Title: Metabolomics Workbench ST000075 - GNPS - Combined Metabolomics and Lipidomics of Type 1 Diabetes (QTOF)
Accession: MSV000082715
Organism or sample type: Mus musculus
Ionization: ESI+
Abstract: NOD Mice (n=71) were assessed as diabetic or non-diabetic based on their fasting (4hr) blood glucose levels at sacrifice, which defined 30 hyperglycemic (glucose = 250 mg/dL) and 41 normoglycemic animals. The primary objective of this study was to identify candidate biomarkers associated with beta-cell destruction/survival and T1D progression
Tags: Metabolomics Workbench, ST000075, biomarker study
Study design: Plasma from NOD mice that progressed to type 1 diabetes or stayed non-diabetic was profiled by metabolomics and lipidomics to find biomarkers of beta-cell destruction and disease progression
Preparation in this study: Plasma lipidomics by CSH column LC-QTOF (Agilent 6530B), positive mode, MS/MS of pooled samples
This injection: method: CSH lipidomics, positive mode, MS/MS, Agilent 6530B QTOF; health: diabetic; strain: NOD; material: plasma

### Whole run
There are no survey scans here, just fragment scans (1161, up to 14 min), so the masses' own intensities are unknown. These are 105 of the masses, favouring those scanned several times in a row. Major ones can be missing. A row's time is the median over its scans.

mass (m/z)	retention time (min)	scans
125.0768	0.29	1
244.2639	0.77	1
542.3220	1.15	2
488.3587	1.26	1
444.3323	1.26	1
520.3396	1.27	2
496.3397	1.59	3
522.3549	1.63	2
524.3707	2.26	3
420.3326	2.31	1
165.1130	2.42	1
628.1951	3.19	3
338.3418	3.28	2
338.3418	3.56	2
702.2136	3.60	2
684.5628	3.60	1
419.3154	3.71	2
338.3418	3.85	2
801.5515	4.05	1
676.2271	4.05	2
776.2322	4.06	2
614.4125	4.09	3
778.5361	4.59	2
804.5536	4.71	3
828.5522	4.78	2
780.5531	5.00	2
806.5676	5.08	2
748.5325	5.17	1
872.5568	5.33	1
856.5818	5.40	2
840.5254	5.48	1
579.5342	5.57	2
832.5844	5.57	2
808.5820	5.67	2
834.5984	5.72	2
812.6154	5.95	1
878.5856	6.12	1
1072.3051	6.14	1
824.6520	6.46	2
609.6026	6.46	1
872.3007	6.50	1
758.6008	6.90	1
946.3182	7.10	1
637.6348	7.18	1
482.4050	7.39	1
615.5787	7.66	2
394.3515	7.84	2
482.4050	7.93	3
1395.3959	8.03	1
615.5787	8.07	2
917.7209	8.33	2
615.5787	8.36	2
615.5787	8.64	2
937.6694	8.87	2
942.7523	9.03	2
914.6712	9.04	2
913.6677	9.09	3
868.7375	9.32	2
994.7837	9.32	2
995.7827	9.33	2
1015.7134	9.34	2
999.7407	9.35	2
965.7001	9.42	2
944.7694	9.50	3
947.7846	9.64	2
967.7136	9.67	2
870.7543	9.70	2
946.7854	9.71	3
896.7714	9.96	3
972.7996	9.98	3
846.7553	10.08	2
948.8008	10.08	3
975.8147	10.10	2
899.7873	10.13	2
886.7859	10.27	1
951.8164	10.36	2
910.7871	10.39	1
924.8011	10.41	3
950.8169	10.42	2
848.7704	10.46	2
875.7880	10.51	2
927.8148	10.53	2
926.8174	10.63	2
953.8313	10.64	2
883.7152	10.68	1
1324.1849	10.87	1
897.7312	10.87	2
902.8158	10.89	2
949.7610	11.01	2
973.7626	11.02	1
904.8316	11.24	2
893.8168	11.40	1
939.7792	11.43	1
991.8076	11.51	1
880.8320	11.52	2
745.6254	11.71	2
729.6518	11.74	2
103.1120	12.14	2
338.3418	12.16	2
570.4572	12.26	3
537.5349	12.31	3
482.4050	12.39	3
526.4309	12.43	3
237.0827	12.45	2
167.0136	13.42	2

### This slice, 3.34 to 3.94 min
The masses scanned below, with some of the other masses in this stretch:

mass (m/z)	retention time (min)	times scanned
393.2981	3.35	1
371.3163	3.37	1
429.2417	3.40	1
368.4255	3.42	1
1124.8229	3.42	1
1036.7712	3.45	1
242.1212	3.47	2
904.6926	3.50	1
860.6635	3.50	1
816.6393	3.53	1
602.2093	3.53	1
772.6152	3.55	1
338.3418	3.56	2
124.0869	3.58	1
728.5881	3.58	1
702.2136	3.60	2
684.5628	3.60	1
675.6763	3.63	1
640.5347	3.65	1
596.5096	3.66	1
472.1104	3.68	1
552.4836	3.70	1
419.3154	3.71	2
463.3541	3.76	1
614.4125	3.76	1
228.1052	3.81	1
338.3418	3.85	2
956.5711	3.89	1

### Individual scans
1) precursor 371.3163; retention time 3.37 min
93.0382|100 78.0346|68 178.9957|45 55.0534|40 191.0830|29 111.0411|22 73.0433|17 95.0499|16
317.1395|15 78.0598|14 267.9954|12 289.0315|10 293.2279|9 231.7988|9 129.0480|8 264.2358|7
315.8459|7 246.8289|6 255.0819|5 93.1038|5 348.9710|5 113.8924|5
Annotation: Fragments with one fitting formula: 95.0499 C6H7O+, 55.0534 C4H7+. Formula: undetermined. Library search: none.

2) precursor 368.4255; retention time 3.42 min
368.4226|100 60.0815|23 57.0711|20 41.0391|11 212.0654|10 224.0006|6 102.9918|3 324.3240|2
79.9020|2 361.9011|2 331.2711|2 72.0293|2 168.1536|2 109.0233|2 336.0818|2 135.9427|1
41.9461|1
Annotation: Tentative composition C25H54N+.

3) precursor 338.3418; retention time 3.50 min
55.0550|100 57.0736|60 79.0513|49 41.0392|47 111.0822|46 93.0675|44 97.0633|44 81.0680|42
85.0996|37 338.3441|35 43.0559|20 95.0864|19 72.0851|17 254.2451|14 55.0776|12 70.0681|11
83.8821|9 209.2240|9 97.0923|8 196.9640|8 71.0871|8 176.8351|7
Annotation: Tentative composition C22H44NO+. Some main peaks are unassigned, so the spectrum may be mixed.

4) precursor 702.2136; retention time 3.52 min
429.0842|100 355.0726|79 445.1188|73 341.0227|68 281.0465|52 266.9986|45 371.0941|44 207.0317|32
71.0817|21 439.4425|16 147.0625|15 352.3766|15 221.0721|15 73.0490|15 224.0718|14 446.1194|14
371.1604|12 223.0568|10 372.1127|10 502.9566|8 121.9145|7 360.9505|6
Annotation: Reads as siloxane background ion. Confidence 0.95.

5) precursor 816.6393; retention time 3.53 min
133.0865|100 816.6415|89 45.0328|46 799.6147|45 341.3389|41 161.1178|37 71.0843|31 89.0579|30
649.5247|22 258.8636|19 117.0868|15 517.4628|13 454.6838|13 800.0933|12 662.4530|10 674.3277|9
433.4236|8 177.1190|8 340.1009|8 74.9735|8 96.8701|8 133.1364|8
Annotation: Likely formula C42H86O13 ([M+NH4]+, ion C42H90NO13+). Confidence 0.75.
Peaks: 816.6415: C42H90NO13+ precursor; 799.6147: C42H87O13+ (loss of NH3); 161.1178: C8H17O3+; 133.0865: C6H13O3+; 45.0328: C2H5O+
Ranked candidates for C42H86O13 [M+NH4]+: CCCCCCCCCCCCCCCCCCOCCOCCOCCOCCOCCOCCOCCOCCOCCOCCOCCOCCO (15%); none of these (85%)

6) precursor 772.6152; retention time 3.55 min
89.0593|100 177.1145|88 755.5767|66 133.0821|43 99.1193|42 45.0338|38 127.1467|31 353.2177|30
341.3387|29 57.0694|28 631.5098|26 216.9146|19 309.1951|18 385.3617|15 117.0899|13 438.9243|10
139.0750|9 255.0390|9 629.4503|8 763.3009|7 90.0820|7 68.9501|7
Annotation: Tentative composition C40H86NO12+.

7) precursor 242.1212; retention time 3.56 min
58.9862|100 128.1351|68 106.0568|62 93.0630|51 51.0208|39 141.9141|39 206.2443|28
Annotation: Tentative composition C12H20NO2S+. This scan alone may not settle the call. Some main peaks are unassigned, so the spectrum may be mixed.

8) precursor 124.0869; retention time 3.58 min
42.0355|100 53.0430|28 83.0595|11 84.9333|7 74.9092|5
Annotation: Tentative composition C6H10N3+. Some main peaks are unassigned, so the spectrum may be mixed.

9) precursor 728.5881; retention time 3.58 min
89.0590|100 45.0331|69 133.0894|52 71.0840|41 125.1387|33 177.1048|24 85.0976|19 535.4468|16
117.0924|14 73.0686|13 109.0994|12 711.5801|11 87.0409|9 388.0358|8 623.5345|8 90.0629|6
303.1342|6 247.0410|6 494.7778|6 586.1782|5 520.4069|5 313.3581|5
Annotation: Tentative composition C38H82NO11+. Confidence 0.75.
Peaks: 45.0331: C2H5O+

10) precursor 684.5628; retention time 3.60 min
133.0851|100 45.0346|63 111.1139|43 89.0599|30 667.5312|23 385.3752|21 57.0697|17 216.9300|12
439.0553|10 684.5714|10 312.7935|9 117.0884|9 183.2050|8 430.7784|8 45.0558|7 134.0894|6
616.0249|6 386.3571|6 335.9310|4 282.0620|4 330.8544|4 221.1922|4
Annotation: Likely formula C36H74O10 ([M+NH4]+, ion C36H78NO10+).

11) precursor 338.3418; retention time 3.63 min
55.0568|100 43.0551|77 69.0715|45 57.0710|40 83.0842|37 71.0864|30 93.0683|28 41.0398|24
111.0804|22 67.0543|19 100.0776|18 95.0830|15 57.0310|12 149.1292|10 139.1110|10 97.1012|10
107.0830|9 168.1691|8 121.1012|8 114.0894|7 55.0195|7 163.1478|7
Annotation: Tentative composition C22H44NO+. This scan alone may not settle the call.

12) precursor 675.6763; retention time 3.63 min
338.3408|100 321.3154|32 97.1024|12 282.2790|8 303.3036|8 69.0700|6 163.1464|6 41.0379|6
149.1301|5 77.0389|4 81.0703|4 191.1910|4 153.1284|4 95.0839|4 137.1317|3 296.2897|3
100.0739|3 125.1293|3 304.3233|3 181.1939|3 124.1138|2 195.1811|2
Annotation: The ion is C44H87N2O2+. Confidence 0.98.
Peaks: 338.3408: C22H44NO+; 321.3154: C22H41O+; 303.3036: C22H39+; 282.2790: C18H36NO+; 81.0703: C6H9+; 77.0389: C6H5+; 69.0700: C5H9+; 41.0379: C3H5+

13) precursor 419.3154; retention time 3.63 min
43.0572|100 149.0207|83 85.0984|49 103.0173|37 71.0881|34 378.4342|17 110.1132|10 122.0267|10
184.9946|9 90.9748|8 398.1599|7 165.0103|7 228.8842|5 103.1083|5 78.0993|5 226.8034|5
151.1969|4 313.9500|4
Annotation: Likely formula C26H42O4 ([M+H]+, ion C26H43O4+). Some main peaks are unassigned, so the spectrum may be mixed.

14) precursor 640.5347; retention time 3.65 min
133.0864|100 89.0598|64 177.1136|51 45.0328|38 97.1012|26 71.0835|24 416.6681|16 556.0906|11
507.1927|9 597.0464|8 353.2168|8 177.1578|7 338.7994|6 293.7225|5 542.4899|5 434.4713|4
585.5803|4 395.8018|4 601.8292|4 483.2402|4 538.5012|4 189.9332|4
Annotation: Likely formula C34H70O9 ([M+NH4]+, ion C34H74NO9+). Confidence 0.75.
Peaks: 97.1012: C7H13+; 45.0328: C2H5O+
Ranked candidates for C34H70O9 [M+NH4]+: CCCCCCCCCCCCCCCCCCOCCOCCOCCOCCOCCOCCOCCOCCO (38%); CCCCCCCCCCOCCOCCOCCOCCOCCOCCOCCOCCOCCCCCCCC (8%); CCCCCCCCCCCCCOCCOCCOCCOCCOCCOCCOCCOCCOCCCCC (7%); none of these (47%)

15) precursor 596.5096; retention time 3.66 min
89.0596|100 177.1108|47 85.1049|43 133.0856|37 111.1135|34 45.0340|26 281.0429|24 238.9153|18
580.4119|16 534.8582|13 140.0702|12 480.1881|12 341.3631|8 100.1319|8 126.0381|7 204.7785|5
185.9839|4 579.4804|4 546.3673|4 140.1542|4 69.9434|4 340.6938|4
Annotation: Likely formula C32H66O8 ([M+NH4]+, ion C32H70NO8+).

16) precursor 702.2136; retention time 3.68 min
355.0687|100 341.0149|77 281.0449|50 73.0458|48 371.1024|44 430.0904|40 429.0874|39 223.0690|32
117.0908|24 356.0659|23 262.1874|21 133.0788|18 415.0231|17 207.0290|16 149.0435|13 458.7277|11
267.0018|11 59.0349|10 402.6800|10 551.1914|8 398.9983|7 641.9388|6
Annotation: Reads as siloxane background ion. Confidence 0.95.

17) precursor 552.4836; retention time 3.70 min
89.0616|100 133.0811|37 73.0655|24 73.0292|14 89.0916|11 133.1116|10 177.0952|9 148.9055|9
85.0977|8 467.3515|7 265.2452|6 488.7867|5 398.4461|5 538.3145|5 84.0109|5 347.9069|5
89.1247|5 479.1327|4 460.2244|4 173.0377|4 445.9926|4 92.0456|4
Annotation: Tentative composition C30H66NO7+. Some main peaks are unassigned, so the spectrum may be mixed.

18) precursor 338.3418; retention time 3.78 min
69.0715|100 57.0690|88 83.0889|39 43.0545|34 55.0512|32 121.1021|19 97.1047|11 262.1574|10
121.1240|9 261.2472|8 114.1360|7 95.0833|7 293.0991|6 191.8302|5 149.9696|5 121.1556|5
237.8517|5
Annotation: The ion is C22H44NO+. This scan alone may not settle the call.

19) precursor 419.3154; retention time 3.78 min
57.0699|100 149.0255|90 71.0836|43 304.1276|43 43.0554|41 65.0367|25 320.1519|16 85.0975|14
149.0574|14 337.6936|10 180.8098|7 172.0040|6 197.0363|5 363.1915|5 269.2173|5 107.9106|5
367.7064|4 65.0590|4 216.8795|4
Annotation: The ion is C26H43O4+. This scan alone may not settle the call. Some main peaks are unassigned, so the spectrum may be mixed.

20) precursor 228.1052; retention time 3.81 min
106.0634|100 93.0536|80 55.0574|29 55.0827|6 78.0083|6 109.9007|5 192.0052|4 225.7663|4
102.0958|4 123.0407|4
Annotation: Tentative composition C11H18NO2S+. This scan alone may not settle the call. Some main peaks are unassigned, so the spectrum may be mixed.

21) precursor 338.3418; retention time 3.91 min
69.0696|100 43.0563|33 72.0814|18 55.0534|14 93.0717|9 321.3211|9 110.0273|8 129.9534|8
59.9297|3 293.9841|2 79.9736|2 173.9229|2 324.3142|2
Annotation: The ion is C22H44NO+. Confidence 0.94.
Peaks: 72.0814: C4H10N+; 69.0696: C5H9+; 55.0534: C4H7+

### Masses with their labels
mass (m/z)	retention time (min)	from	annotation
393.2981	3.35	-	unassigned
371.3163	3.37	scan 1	unassigned
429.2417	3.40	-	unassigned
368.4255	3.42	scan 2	tentatively C25H54N+
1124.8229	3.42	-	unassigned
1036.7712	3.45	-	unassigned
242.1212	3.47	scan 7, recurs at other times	tentatively C12H20NO2S+ (the spectrum may be mixed) (perhaps background, or a peak's tail)
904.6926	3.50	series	likely a PEG-type polymer or detergent, one of a series with steps of C2H4O
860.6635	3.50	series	likely a PEG-type polymer or detergent, one of a series with steps of C2H4O
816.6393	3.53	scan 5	probably C42H86O13 [M+NH4]+, in a PEG-type series, so probably a contaminant
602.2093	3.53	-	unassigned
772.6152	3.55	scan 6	tentatively C40H86NO12+, in a PEG-type series, so probably a contaminant
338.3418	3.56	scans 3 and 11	tentatively C22H44NO+ (the spectrum may be mixed)
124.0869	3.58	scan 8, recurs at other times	tentatively C6H10N3+ (the spectrum may be mixed) (perhaps background, or a peak's tail)
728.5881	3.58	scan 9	tentatively C38H82NO11+, in a PEG-type series, so probably a contaminant
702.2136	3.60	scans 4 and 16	probably a siloxane background ion
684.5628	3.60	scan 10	probably C36H74O10 [M+NH4]+, in a PEG-type series, so probably a contaminant
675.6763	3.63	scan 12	C44H87N2O2+
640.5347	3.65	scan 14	probably C34H70O9 [M+NH4]+, in a PEG-type series, so probably a contaminant
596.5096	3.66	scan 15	probably C32H66O8 [M+NH4]+, in a PEG-type series, so probably a contaminant
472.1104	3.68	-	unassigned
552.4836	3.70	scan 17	tentatively C30H66NO7+ (the spectrum may be mixed), in a PEG-type series, so probably a contaminant
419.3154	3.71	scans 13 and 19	probably C26H42O4 [M+H]+ (the spectrum may be mixed)
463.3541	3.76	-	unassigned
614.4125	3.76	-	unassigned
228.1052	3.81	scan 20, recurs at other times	tentatively C11H18NO2S+ (the spectrum may be mixed) (perhaps background, or a peak's tail)
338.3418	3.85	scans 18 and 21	probably C22H44NO+
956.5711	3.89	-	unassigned